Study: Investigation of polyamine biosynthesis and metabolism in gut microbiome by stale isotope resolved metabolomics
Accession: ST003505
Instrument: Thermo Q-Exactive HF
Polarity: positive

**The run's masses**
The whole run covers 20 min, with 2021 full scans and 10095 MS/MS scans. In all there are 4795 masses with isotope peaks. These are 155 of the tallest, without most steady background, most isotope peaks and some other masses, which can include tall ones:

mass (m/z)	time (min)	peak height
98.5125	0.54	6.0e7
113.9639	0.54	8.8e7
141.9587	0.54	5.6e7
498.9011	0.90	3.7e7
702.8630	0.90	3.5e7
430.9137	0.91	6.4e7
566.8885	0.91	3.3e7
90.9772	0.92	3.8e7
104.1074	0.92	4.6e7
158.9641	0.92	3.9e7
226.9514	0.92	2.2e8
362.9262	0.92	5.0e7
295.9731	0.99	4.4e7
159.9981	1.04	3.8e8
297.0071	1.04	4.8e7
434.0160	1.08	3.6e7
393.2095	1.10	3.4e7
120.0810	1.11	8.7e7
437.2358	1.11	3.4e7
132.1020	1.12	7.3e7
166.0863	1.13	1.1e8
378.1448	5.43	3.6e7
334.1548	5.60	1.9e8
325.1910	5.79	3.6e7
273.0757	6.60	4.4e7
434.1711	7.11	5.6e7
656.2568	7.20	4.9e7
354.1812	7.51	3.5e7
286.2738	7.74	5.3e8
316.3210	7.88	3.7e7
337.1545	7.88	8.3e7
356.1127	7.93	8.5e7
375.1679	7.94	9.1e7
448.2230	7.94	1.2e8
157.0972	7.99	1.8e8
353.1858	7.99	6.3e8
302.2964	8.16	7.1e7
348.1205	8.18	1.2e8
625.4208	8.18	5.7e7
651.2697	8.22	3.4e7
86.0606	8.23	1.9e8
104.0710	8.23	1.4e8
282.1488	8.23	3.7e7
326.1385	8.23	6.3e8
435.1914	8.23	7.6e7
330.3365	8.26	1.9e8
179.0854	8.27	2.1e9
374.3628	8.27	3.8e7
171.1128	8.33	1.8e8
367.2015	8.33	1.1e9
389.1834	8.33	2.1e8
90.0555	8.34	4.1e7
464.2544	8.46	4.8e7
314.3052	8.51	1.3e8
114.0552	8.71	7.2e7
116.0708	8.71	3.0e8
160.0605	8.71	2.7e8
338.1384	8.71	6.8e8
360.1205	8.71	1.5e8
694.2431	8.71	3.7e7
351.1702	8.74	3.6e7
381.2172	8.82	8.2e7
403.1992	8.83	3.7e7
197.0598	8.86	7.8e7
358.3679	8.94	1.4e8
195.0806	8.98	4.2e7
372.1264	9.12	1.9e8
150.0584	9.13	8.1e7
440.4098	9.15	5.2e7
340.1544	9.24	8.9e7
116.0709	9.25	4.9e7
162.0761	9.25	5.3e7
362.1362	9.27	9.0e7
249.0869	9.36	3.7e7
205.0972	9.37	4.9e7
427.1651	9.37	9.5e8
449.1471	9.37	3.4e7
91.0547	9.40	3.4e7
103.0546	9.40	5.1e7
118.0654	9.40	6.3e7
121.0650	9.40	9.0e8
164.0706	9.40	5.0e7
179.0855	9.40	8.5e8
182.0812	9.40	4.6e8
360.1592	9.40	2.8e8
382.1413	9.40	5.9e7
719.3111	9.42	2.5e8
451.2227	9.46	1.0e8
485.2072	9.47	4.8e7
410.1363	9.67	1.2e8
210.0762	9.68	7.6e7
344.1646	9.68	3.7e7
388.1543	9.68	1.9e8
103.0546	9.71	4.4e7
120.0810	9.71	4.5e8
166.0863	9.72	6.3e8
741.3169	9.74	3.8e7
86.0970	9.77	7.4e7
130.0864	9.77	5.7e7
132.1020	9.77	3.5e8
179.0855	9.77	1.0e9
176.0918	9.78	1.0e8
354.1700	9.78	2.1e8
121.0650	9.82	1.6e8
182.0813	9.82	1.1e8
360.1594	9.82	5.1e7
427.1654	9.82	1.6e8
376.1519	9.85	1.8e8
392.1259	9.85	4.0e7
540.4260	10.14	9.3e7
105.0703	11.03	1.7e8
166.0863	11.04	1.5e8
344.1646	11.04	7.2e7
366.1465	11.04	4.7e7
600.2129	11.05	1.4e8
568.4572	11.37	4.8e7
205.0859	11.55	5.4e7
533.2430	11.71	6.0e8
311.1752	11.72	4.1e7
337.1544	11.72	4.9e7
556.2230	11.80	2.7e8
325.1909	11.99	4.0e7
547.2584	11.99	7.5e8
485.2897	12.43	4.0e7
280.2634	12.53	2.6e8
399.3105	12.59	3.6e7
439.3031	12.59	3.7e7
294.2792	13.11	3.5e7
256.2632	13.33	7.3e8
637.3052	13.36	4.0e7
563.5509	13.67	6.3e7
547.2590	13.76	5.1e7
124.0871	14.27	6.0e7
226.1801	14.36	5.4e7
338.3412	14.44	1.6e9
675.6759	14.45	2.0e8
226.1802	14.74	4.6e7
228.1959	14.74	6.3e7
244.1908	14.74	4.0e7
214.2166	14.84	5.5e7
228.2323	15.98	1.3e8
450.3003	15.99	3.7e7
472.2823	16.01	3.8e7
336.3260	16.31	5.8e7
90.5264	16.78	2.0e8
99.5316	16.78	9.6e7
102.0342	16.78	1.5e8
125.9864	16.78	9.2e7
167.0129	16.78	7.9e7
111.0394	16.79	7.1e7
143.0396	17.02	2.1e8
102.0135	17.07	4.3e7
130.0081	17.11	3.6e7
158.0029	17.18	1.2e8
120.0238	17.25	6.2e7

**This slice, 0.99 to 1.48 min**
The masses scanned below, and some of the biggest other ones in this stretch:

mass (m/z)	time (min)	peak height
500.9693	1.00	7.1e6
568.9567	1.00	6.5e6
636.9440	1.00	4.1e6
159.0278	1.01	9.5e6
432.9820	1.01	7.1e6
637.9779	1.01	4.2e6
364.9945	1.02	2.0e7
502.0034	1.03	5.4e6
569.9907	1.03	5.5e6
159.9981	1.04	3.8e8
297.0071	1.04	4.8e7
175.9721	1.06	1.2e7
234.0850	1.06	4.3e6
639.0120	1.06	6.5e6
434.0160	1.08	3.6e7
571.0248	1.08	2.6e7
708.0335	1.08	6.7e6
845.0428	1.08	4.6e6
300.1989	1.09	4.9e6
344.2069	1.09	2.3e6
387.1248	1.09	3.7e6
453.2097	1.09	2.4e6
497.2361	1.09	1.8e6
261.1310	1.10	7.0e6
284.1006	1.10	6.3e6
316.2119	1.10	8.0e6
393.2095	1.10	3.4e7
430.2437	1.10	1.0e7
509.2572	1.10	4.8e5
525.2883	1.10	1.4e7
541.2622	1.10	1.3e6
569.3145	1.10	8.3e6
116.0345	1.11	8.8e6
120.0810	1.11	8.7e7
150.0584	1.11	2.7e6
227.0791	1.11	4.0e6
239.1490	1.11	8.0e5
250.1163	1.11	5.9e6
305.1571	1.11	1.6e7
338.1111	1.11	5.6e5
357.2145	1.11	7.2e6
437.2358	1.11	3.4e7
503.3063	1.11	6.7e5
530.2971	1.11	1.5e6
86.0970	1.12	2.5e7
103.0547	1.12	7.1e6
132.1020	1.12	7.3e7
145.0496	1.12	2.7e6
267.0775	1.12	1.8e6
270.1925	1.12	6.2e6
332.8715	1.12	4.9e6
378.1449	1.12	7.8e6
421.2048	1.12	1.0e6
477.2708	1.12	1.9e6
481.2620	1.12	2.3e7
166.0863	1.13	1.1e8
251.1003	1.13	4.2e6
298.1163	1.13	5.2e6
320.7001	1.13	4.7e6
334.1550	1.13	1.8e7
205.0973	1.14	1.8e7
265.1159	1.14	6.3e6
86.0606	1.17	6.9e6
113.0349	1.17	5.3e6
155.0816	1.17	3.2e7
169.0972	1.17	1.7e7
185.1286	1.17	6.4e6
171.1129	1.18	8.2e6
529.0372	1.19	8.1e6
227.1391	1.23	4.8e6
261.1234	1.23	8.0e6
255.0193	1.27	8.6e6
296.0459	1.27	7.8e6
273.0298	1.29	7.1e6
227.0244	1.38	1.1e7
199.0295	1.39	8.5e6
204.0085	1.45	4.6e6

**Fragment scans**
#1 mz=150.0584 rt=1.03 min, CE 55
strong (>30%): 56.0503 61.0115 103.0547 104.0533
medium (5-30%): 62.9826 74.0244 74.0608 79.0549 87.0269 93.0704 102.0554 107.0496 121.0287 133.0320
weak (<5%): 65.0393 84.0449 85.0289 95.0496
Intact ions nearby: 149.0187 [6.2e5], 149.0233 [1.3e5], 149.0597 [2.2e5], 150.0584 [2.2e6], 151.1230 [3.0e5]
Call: Losses from the precursor: NH3 to 133.0320, CH2O2 to 104.0533, CH4S to 102.0554. Fragments: 133.0320 C5H9O2S+, 104.0533 C4H10NS+, 61.0115 C2H5S+, 56.0503 C3H6N+. [M+H]+ of C5H11NO2S; probably Methionine, CSCCC(N)C(=O)O or a near isomer. Confidence 0.71.
Possible structures for C5H11NO2S [M+H]+ (probability):
  Methionine, CSCCC(N)C(=O)O, p=0.45
  something else, p=0.55

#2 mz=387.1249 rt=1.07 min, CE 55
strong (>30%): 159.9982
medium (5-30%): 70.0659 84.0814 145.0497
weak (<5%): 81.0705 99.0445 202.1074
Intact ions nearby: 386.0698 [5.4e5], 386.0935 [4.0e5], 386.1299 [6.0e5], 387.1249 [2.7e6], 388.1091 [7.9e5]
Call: Low-mass fragments fit 84.0814 C5H10N+, 70.0659 C4H8N+. Formula: undetermined. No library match.

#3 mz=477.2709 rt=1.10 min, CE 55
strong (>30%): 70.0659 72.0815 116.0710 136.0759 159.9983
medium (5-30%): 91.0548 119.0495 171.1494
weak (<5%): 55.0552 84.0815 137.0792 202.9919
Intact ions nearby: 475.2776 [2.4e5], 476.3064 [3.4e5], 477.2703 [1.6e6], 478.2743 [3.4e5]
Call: Fragment formulas: 171.1494 C9H19N2O+, 136.0759 C8H10NO+, 119.0495 C8H7O+, 116.0710 C5H10NO2+, 72.0815 C4H10N+, 70.0659 C4H8N+. Composition C24H37N4O6+; not identified further. Confidence 0.99.

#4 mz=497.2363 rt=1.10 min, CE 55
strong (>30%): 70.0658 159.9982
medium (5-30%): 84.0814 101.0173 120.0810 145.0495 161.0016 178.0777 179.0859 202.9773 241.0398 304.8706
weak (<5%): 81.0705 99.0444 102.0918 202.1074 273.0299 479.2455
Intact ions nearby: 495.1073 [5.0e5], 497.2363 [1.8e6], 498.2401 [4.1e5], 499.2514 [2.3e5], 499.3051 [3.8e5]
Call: Low-mass fragments fit 120.0810 C8H10N+, 84.0814 C5H10N+, 70.0658 C4H8N+. Possible markers: 70.0658 (proline immonium). Formula: undetermined. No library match.

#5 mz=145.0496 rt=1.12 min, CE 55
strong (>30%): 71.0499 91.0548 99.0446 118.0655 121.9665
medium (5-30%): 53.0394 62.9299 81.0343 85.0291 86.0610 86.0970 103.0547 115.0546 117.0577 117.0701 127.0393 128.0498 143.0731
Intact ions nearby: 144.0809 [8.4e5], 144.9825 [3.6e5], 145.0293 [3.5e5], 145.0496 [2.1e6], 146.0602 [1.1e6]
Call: Losses from the precursor: CH2O2 to 99.0446, C2H2O3 to 71.0499. Ion formula probably C6H9O4+. This spectrum alone may not be enough to confirm it.

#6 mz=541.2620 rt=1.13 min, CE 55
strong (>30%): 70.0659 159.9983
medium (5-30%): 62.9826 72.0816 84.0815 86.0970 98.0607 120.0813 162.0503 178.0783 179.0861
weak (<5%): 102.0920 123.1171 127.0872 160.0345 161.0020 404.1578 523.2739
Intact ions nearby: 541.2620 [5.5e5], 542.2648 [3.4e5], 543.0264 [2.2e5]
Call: Low-mass fragments fit 120.0813 C8H10N+, 86.0970 C5H12N+, 84.0815 C5H10N+, 72.0816 C4H10N+, 70.0659 C4H8N+. Possible markers: 70.0659 (proline immonium). Formula: undetermined. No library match.

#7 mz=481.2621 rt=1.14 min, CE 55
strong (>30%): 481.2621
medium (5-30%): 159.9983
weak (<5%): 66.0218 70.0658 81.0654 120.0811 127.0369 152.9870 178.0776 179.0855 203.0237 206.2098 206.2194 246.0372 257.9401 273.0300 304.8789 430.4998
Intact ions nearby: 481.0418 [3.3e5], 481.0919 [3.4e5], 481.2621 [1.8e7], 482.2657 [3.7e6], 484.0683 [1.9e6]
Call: Low-mass fragments fit 120.0811 C8H10N+, 70.0658 C4H8N+. Possible markers: 120.0811 (phenylalanine immonium). Formula: undetermined. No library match.

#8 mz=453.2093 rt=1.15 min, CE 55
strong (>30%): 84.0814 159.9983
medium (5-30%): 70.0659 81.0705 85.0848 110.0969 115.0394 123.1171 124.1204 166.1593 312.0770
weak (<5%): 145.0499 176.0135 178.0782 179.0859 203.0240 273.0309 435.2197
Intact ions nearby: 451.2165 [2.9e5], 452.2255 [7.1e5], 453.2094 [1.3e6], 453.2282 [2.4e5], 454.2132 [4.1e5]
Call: Low-mass fragments fit 123.1171 C9H15+, 115.0394 C5H7O3+, 84.0814 C5H10N+, 81.0705 C6H9+, 70.0659 C4H8N+. Possible markers: 84.0814 (lysine or pipecolate immonium). Formula: undetermined. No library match.

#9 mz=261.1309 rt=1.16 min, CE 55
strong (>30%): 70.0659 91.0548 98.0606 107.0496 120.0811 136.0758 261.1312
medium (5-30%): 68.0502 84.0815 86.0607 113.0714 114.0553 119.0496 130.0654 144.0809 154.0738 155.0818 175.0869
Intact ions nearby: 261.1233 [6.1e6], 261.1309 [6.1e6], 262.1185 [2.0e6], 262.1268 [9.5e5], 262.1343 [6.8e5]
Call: Low-mass fragments fit 120.0811 C8H10N+, 107.0496 C7H7O+, 98.0606 C5H8NO+, 91.0548 C7H7+, 86.0607 C4H8NO+. Possible markers: 120.0811 (phenylalanine immonium), 91.0548 (benzyl or tropylium). Candidate ion formulas, none certain: C8H17N6O4+ 0.30. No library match. The spectrum may be mixed.

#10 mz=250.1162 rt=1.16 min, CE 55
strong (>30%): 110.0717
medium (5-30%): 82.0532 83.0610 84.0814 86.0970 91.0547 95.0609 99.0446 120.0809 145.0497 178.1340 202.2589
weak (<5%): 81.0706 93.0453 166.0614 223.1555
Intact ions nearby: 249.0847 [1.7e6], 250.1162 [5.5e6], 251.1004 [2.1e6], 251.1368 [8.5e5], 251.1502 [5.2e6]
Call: Low-mass fragments fit 120.0809 C8H10N+, 110.0717 C5H8N3+, 99.0446 C5H7O2+, 95.0609 C5H7N2+, 86.0970 C5H12N+. Possible markers: 110.0717 (histidine immonium). Candidate ion formulas, none certain: C10H17N3NaO3+ 0.20. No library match.

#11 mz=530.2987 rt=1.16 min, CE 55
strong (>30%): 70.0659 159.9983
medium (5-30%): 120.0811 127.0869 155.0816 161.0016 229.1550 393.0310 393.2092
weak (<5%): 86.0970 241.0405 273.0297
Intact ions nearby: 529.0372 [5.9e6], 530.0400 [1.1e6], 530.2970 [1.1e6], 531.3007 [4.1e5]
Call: Composition C27H40N5O6+; not identified further. This scan alone may not settle the call. Confidence 0.93. The spectrum may be mixed.

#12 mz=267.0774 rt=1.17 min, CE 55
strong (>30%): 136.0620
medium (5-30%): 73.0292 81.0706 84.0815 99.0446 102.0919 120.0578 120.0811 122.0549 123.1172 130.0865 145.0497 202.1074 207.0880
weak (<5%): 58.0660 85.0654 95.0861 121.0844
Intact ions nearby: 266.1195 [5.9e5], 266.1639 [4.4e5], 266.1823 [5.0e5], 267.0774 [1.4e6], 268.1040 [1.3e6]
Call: Low-mass fragments fit 136.0620 C5H6N5+, 123.1172 C9H15+, 102.0919 C5H12NO+, 84.0815 C5H10N+, 81.0706 C6H9+. Possible markers: 136.0620 (protonated adenine), 84.0815 (lysine or pipecolate immonium). Formula: undetermined. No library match.

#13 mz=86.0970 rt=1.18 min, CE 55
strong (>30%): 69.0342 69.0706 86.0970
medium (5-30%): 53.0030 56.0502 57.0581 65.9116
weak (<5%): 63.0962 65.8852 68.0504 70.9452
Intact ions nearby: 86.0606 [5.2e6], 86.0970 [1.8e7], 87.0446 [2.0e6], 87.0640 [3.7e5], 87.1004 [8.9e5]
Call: Losses from the precursor: NH3 to 69.0706. Low-mass fragments fit 69.0706 C5H9+. Formula: undetermined. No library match.

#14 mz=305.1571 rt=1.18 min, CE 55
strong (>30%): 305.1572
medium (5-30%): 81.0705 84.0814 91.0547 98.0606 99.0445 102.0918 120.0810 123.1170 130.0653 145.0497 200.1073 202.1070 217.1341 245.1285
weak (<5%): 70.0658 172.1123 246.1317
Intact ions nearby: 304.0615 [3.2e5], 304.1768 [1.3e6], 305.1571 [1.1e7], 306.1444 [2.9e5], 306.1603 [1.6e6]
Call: Low-mass fragments fit 120.0810 C8H10N+, 98.0606 C5H8NO+, 91.0547 C7H7+, 84.0814 C5H10N+, 81.0705 C6H9+. Possible markers: 120.0810 (phenylalanine immonium), 91.0547 (benzyl or tropylium), 84.0814 (lysine or pipecolate immonium). Formula: undetermined. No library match.

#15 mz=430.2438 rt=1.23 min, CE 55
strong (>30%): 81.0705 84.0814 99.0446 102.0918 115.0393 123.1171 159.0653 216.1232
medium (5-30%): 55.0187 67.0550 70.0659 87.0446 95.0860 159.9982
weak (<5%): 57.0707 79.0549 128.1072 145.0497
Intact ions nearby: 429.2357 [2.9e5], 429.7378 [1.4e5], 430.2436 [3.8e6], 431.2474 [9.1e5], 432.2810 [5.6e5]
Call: Peaks explained: 159.0653 C7H11O4+, 115.0393 C5H7O3+, 99.0446 C5H7O2+. Tentatively COC(=O)CCC(=O)OCCN1C(C)(C)CC(OC(=O)CCC(=O)OC)CC1(C)C or a related isomer (C21H35NO8, [M+H]+). Confidence 0.52.
Possible structures for C21H35NO8 [M+H]+ (probability):
  COC(=O)CCC(=O)OCCN1C(C)(C)CC(OC(=O)CCC(=O)OC)CC1(C)C, p=0.44
  something else, p=0.56

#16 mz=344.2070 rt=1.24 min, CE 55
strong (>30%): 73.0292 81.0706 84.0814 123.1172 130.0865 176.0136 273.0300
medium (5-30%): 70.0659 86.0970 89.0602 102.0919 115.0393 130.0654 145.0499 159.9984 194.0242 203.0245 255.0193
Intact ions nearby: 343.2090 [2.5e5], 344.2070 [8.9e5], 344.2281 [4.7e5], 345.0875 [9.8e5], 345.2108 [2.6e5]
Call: Composition C17H30NO6+; not identified further. This scan alone may not settle the call. Confidence 0.95.

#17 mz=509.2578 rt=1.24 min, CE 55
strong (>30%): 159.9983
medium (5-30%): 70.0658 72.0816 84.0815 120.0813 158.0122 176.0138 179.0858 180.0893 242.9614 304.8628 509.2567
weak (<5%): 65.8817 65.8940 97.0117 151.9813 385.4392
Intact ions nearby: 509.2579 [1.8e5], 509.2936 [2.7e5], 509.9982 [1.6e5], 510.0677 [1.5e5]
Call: Low-mass fragments fit 120.0813 C8H10N+, 84.0815 C5H10N+, 72.0816 C4H10N+, 70.0658 C4H8N+. Formula: undetermined. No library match. The spectrum may be mixed.

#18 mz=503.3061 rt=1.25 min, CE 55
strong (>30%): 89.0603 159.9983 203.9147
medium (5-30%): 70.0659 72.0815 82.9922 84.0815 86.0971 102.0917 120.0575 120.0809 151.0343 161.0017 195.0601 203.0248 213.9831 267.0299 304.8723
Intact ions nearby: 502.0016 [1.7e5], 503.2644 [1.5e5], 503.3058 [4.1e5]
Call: Low-mass fragments fit 120.0809 C8H10N+, 102.0917 C5H12NO+, 89.0603 C4H9O2+, 86.0971 C5H12N+, 70.0659 C4H8N+. Possible markers: 120.0809 (phenylalanine immonium), 89.0603 (polyethylene glycol unit), 70.0659 (proline immonium). Formula: undetermined. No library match.

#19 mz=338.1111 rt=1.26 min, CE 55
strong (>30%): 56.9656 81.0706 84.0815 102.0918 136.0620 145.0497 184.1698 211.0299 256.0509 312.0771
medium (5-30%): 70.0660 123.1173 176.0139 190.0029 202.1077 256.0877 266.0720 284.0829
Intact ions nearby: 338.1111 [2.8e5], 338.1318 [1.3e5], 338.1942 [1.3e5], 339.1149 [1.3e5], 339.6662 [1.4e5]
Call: Low-mass fragments fit 136.0620 C5H6N5+, 123.1173 C9H15+, 102.0918 C5H12NO+, 84.0815 C5H10N+, 81.0706 C6H9+. Possible markers: 136.0620 (protonated adenine), 84.0815 (lysine or pipecolate immonium). Formula: undetermined. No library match. The spectrum may be mixed.

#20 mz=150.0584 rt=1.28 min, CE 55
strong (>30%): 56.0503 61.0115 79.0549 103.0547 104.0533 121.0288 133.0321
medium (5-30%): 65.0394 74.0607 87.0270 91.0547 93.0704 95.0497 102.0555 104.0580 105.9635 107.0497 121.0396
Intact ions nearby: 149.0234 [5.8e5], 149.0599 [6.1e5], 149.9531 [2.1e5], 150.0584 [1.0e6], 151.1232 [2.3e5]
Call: Losses from the precursor: NH3 to 133.0321, CH2O2 to 104.0533, CH4S to 102.0555. Fragment formulas: 133.0321 C5H9O2S+, 104.0533 C4H10NS+, 102.0555 C4H8NO2+, 87.0270 C4H7S+, 61.0115 C2H5S+, 56.0503 C3H6N+. Likely Methionine, CSCCC(N)C(=O)O (C5H11NO2S, [M+H]+). Confidence 0.81.
Possible structures for C5H11NO2S [M+H]+ (probability):
  Methionine, CSCCC(N)C(=O)O, p=0.81
  something else, p=0.19

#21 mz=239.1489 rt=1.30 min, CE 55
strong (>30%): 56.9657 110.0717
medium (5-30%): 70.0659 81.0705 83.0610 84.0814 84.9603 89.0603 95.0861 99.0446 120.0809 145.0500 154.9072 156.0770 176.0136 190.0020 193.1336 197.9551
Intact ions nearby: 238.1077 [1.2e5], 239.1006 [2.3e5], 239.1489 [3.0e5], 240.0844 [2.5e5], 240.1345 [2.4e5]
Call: Low-mass fragments fit 120.0809 C8H10N+, 110.0717 C5H8N3+, 89.0603 C4H9O2+, 84.0814 C5H10N+, 81.0705 C6H9+. Possible markers: 120.0809 (phenylalanine immonium), 110.0717 (histidine immonium), 89.0603 (polyethylene glycol unit). Formula: undetermined. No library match.

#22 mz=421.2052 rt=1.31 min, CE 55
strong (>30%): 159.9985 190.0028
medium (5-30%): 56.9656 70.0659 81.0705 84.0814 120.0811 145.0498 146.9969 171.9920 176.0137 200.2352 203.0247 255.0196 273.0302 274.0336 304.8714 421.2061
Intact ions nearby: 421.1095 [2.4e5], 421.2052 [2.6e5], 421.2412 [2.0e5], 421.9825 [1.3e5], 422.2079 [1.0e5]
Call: Low-mass fragments fit 120.0811 C8H10N+, 84.0814 C5H10N+, 81.0705 C6H9+, 70.0659 C4H8N+. Possible markers: 120.0811 (phenylalanine immonium), 84.0814 (lysine or pipecolate immonium), 70.0659 (proline immonium). Formula: undetermined. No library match. The spectrum may be mixed.

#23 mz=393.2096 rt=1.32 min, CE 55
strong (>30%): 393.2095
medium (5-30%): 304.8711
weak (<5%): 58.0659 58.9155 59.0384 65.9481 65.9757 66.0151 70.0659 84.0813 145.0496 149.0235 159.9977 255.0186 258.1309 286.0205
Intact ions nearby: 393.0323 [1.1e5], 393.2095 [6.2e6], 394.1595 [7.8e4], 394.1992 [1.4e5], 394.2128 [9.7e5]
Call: Low-mass fragments fit 84.0813 C5H10N+, 70.0659 C4H8N+. Possible markers: 84.0813 (lysine or pipecolate immonium), 70.0659 (proline immonium). Formula: undetermined. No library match.

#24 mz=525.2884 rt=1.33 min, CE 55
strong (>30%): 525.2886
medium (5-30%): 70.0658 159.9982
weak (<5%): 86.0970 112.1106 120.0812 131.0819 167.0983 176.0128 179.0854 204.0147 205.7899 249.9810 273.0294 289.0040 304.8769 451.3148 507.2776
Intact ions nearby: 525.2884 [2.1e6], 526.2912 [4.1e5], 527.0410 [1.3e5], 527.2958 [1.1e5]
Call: Low-mass fragments fit 131.0819 C5H11N2O2+, 120.0812 C8H10N+, 86.0970 C5H12N+, 70.0658 C4H8N+. Possible markers: 70.0658 (proline immonium). Formula: undetermined. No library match.

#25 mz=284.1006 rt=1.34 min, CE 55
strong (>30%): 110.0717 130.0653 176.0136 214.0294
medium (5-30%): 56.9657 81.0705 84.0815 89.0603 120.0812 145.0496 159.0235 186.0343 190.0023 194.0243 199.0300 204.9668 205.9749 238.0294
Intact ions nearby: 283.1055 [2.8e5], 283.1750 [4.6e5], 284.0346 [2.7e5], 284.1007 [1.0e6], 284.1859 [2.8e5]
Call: Low-mass fragments fit 130.0653 C9H8N+, 120.0812 C8H10N+, 110.0717 C5H8N3+, 89.0603 C4H9O2+, 81.0705 C6H9+. Possible markers: 130.0653 (indole methylene), 120.0812 (phenylalanine immonium), 110.0717 (histidine immonium). Formula: undetermined. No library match.

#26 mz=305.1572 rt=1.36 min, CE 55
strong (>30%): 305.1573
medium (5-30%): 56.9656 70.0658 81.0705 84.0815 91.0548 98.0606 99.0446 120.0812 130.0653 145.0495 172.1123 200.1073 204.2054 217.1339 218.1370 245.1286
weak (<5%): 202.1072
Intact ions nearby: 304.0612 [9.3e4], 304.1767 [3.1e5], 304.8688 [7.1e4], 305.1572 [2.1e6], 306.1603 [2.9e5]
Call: Low-mass fragments fit 120.0812 C8H10N+, 98.0606 C5H8NO+, 91.0548 C7H7+, 81.0705 C6H9+, 70.0658 C4H8N+. Possible markers: 120.0812 (phenylalanine immonium), 91.0548 (benzyl or tropylium), 70.0658 (proline immonium). Formula: undetermined. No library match.

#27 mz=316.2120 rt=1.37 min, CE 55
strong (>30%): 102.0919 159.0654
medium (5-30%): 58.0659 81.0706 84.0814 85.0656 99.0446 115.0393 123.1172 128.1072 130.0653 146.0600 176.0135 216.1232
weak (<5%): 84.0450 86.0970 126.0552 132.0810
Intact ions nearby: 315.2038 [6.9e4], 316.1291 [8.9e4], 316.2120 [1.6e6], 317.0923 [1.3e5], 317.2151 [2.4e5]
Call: Fragment formulas: 159.0654 C7H11O4+, 102.0919 C5H12NO+. Tentatively COC(=O)CCC(=O)OCCN1C(C)(C)CC(O)CC1(C)C (C16H29NO5, [M+H]+). Confidence 0.53.
Possible structures for C16H29NO5 [M+H]+ (probability):
  COC(=O)CCC(=O)OCCN1C(C)(C)CC(O)CC1(C)C, p=0.53
  CC1(C)CC(O)CC(C)(C)N1CCOC(=O)CCCC(=O)O (in silico), p=0.04
  something else, p=0.43

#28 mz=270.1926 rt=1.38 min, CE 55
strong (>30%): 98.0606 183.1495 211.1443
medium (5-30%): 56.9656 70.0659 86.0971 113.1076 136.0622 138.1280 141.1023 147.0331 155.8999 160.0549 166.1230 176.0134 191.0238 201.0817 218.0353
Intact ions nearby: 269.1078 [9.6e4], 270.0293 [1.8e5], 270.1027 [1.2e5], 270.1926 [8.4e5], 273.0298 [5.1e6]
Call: Assigned ions: 211.1443 C11H19N2O2+, 183.1495 C10H19N2O+, 98.0606 C5H8NO+. Tentatively cyclo(L-Leu-Arg), CC(C)CC1NC(=O)C(CCCNC(=N)N)NC1=O or a related isomer (C12H23N5O2, [M+H]+). Confidence 0.51.
Possible structures for C12H23N5O2 [M+H]+ (probability):
  cyclo(L-Leu-Arg), CC(C)CC1NC(=O)C(CCCNC(=N)N)NC1=O, p=0.44
  CCC(C)C1NC(=O)C(CCCNC(=N)N)NC1=O (in silico), p=0.07
  something else, p=0.49

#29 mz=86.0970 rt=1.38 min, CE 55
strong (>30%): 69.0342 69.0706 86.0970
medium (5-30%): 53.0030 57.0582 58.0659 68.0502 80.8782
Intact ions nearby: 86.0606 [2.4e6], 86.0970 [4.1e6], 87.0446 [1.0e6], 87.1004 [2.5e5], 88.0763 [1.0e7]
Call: Losses from the precursor: NH3 to 69.0706. Low-mass fragments fit 69.0706 C5H9+, 58.0659 C3H8N+. Formula: undetermined. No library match.

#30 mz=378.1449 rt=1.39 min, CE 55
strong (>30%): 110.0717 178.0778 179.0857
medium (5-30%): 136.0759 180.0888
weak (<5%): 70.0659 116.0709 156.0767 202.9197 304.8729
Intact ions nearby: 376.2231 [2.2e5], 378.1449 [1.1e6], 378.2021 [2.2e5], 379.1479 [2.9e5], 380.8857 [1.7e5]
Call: Assigned product ions: 179.0857 C14H11+, 110.0717 C5H8N3+. Tentatively O=C(NC(Cc1cnc[nH]1)C(=O)O)OCC1c2ccccc2-c2ccccc21 or a related isomer (C21H19N3O4, [M+H]+). Confidence 0.52.
Possible structures for C21H19N3O4 [M+H]+ (probability):
  O=C(NC(Cc1cnc[nH]1)C(=O)O)OCC1c2ccccc2-c2ccccc21, p=0.35
  NC(Cc1cnc[nH]1)(C(=O)O)C(=O)OCC1c2ccccc2-c2ccccc21, p=0.04
  O=C(NC(Cc1ccn[nH]1)C(=O)O)OCC1c2ccccc2-c2ccccc21, p=0.04
  O=C(NC(Cn1cccn1)C(=O)O)OCC1c2ccccc2-c2ccccc21, p=0.03
  something else, p=0.54

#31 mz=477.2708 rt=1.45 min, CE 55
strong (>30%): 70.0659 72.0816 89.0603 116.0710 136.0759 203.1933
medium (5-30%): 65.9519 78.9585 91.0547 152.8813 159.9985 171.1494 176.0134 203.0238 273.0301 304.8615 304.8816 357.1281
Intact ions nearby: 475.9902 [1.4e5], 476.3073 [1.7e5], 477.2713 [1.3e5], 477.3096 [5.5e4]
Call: Peaks explained: 136.0759 C8H10NO+, 116.0710 C5H10NO2+, 72.0816 C4H10N+. Ion formula probably C24H37N4O6+. Confidence 0.51.

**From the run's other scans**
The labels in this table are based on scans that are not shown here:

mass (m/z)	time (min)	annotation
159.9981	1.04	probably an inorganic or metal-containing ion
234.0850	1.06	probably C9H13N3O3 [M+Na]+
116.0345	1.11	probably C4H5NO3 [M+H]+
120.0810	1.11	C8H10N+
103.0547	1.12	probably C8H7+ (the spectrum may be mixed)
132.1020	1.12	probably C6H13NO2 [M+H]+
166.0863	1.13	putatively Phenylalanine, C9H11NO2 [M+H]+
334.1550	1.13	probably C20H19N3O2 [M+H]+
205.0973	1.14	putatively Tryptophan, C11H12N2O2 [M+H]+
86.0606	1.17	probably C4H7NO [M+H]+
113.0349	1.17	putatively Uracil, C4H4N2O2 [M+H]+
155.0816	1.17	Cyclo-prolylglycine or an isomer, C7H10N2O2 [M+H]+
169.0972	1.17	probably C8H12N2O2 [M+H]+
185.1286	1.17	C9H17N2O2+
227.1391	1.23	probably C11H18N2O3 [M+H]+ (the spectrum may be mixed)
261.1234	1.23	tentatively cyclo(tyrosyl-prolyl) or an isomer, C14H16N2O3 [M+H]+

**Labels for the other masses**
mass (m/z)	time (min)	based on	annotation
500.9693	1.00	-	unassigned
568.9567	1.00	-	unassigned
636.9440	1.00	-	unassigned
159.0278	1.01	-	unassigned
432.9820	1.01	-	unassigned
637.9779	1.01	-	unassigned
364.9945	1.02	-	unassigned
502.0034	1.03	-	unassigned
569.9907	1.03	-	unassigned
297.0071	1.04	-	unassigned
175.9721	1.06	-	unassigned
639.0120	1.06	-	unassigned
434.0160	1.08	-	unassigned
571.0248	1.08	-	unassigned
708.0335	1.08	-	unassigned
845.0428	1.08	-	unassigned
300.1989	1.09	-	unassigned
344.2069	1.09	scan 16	probably C17H30NO6+
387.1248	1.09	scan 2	unassigned
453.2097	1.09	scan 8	unassigned
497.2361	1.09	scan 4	unassigned
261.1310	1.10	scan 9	unassigned
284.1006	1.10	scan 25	unassigned
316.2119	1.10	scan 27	tentatively COC(=O)CCC(=O)OCCN1C(C)(C)CC(O)CC1(C)C, C16H29NO5 [M+H]+, usually a lab contaminant
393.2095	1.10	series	probably an ethoxylated polymer, in a series 44.026 Da apart in neutral mass
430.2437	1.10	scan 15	tentatively COC(=O)CCC(=O)OCCN1C(C)(C)CC(OC(=O)CCC(=O)OC)CC1(C)C or an isomer, C21H35NO8 [M+H]+, usually a lab contaminant
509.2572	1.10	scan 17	unassigned
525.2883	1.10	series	probably an ethoxylated polymer, in a series 44.026 Da apart in neutral mass
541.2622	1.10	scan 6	unassigned
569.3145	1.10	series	probably an ethoxylated polymer, in a series 44.026 Da apart in neutral mass
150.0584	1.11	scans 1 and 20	likely Methionine or an isomer, C5H11NO2S [M+H]+
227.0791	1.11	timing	probably [M+Na]+ of the molecule that gives 205.0973 (putatively Tryptophan)
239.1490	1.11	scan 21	unassigned
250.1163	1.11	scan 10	unassigned
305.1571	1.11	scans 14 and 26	unassigned
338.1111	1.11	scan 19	unassigned
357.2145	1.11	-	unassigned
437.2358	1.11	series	probably an ethoxylated polymer, in a series 44.026 Da apart in neutral mass
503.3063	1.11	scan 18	unassigned
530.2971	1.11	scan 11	probably C27H40N5O6+ (the spectrum may be mixed)
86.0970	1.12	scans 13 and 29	unassigned
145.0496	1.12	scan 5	tentatively C6H9O4+
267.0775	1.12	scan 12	unassigned
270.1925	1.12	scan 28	tentatively cyclo(L-Leu-Arg) or an isomer, C12H23N5O2 [M+H]+
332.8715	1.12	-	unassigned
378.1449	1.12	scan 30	tentatively O=C(NC(Cc1cnc[nH]1)C(=O)O)OCC1c2ccccc2-c2ccccc21 or an isomer, C21H19N3O4 [M+H]+
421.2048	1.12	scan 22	unassigned
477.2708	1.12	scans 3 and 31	C24H37N4O6+
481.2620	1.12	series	probably an ethoxylated polymer, in a series 44.026 Da apart in neutral mass
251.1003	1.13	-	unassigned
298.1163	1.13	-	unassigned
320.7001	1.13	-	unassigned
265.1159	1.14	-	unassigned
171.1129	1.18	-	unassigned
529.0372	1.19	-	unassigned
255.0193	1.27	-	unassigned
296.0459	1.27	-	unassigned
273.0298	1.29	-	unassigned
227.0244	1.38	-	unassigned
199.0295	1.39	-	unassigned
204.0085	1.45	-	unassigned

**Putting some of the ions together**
- At 1.14 min, 2 masses probably come from one molecule, putatively Tryptophan (C11H12N2O2): 205.0973 [M+H]+ and 227.0791 [M+Na]+.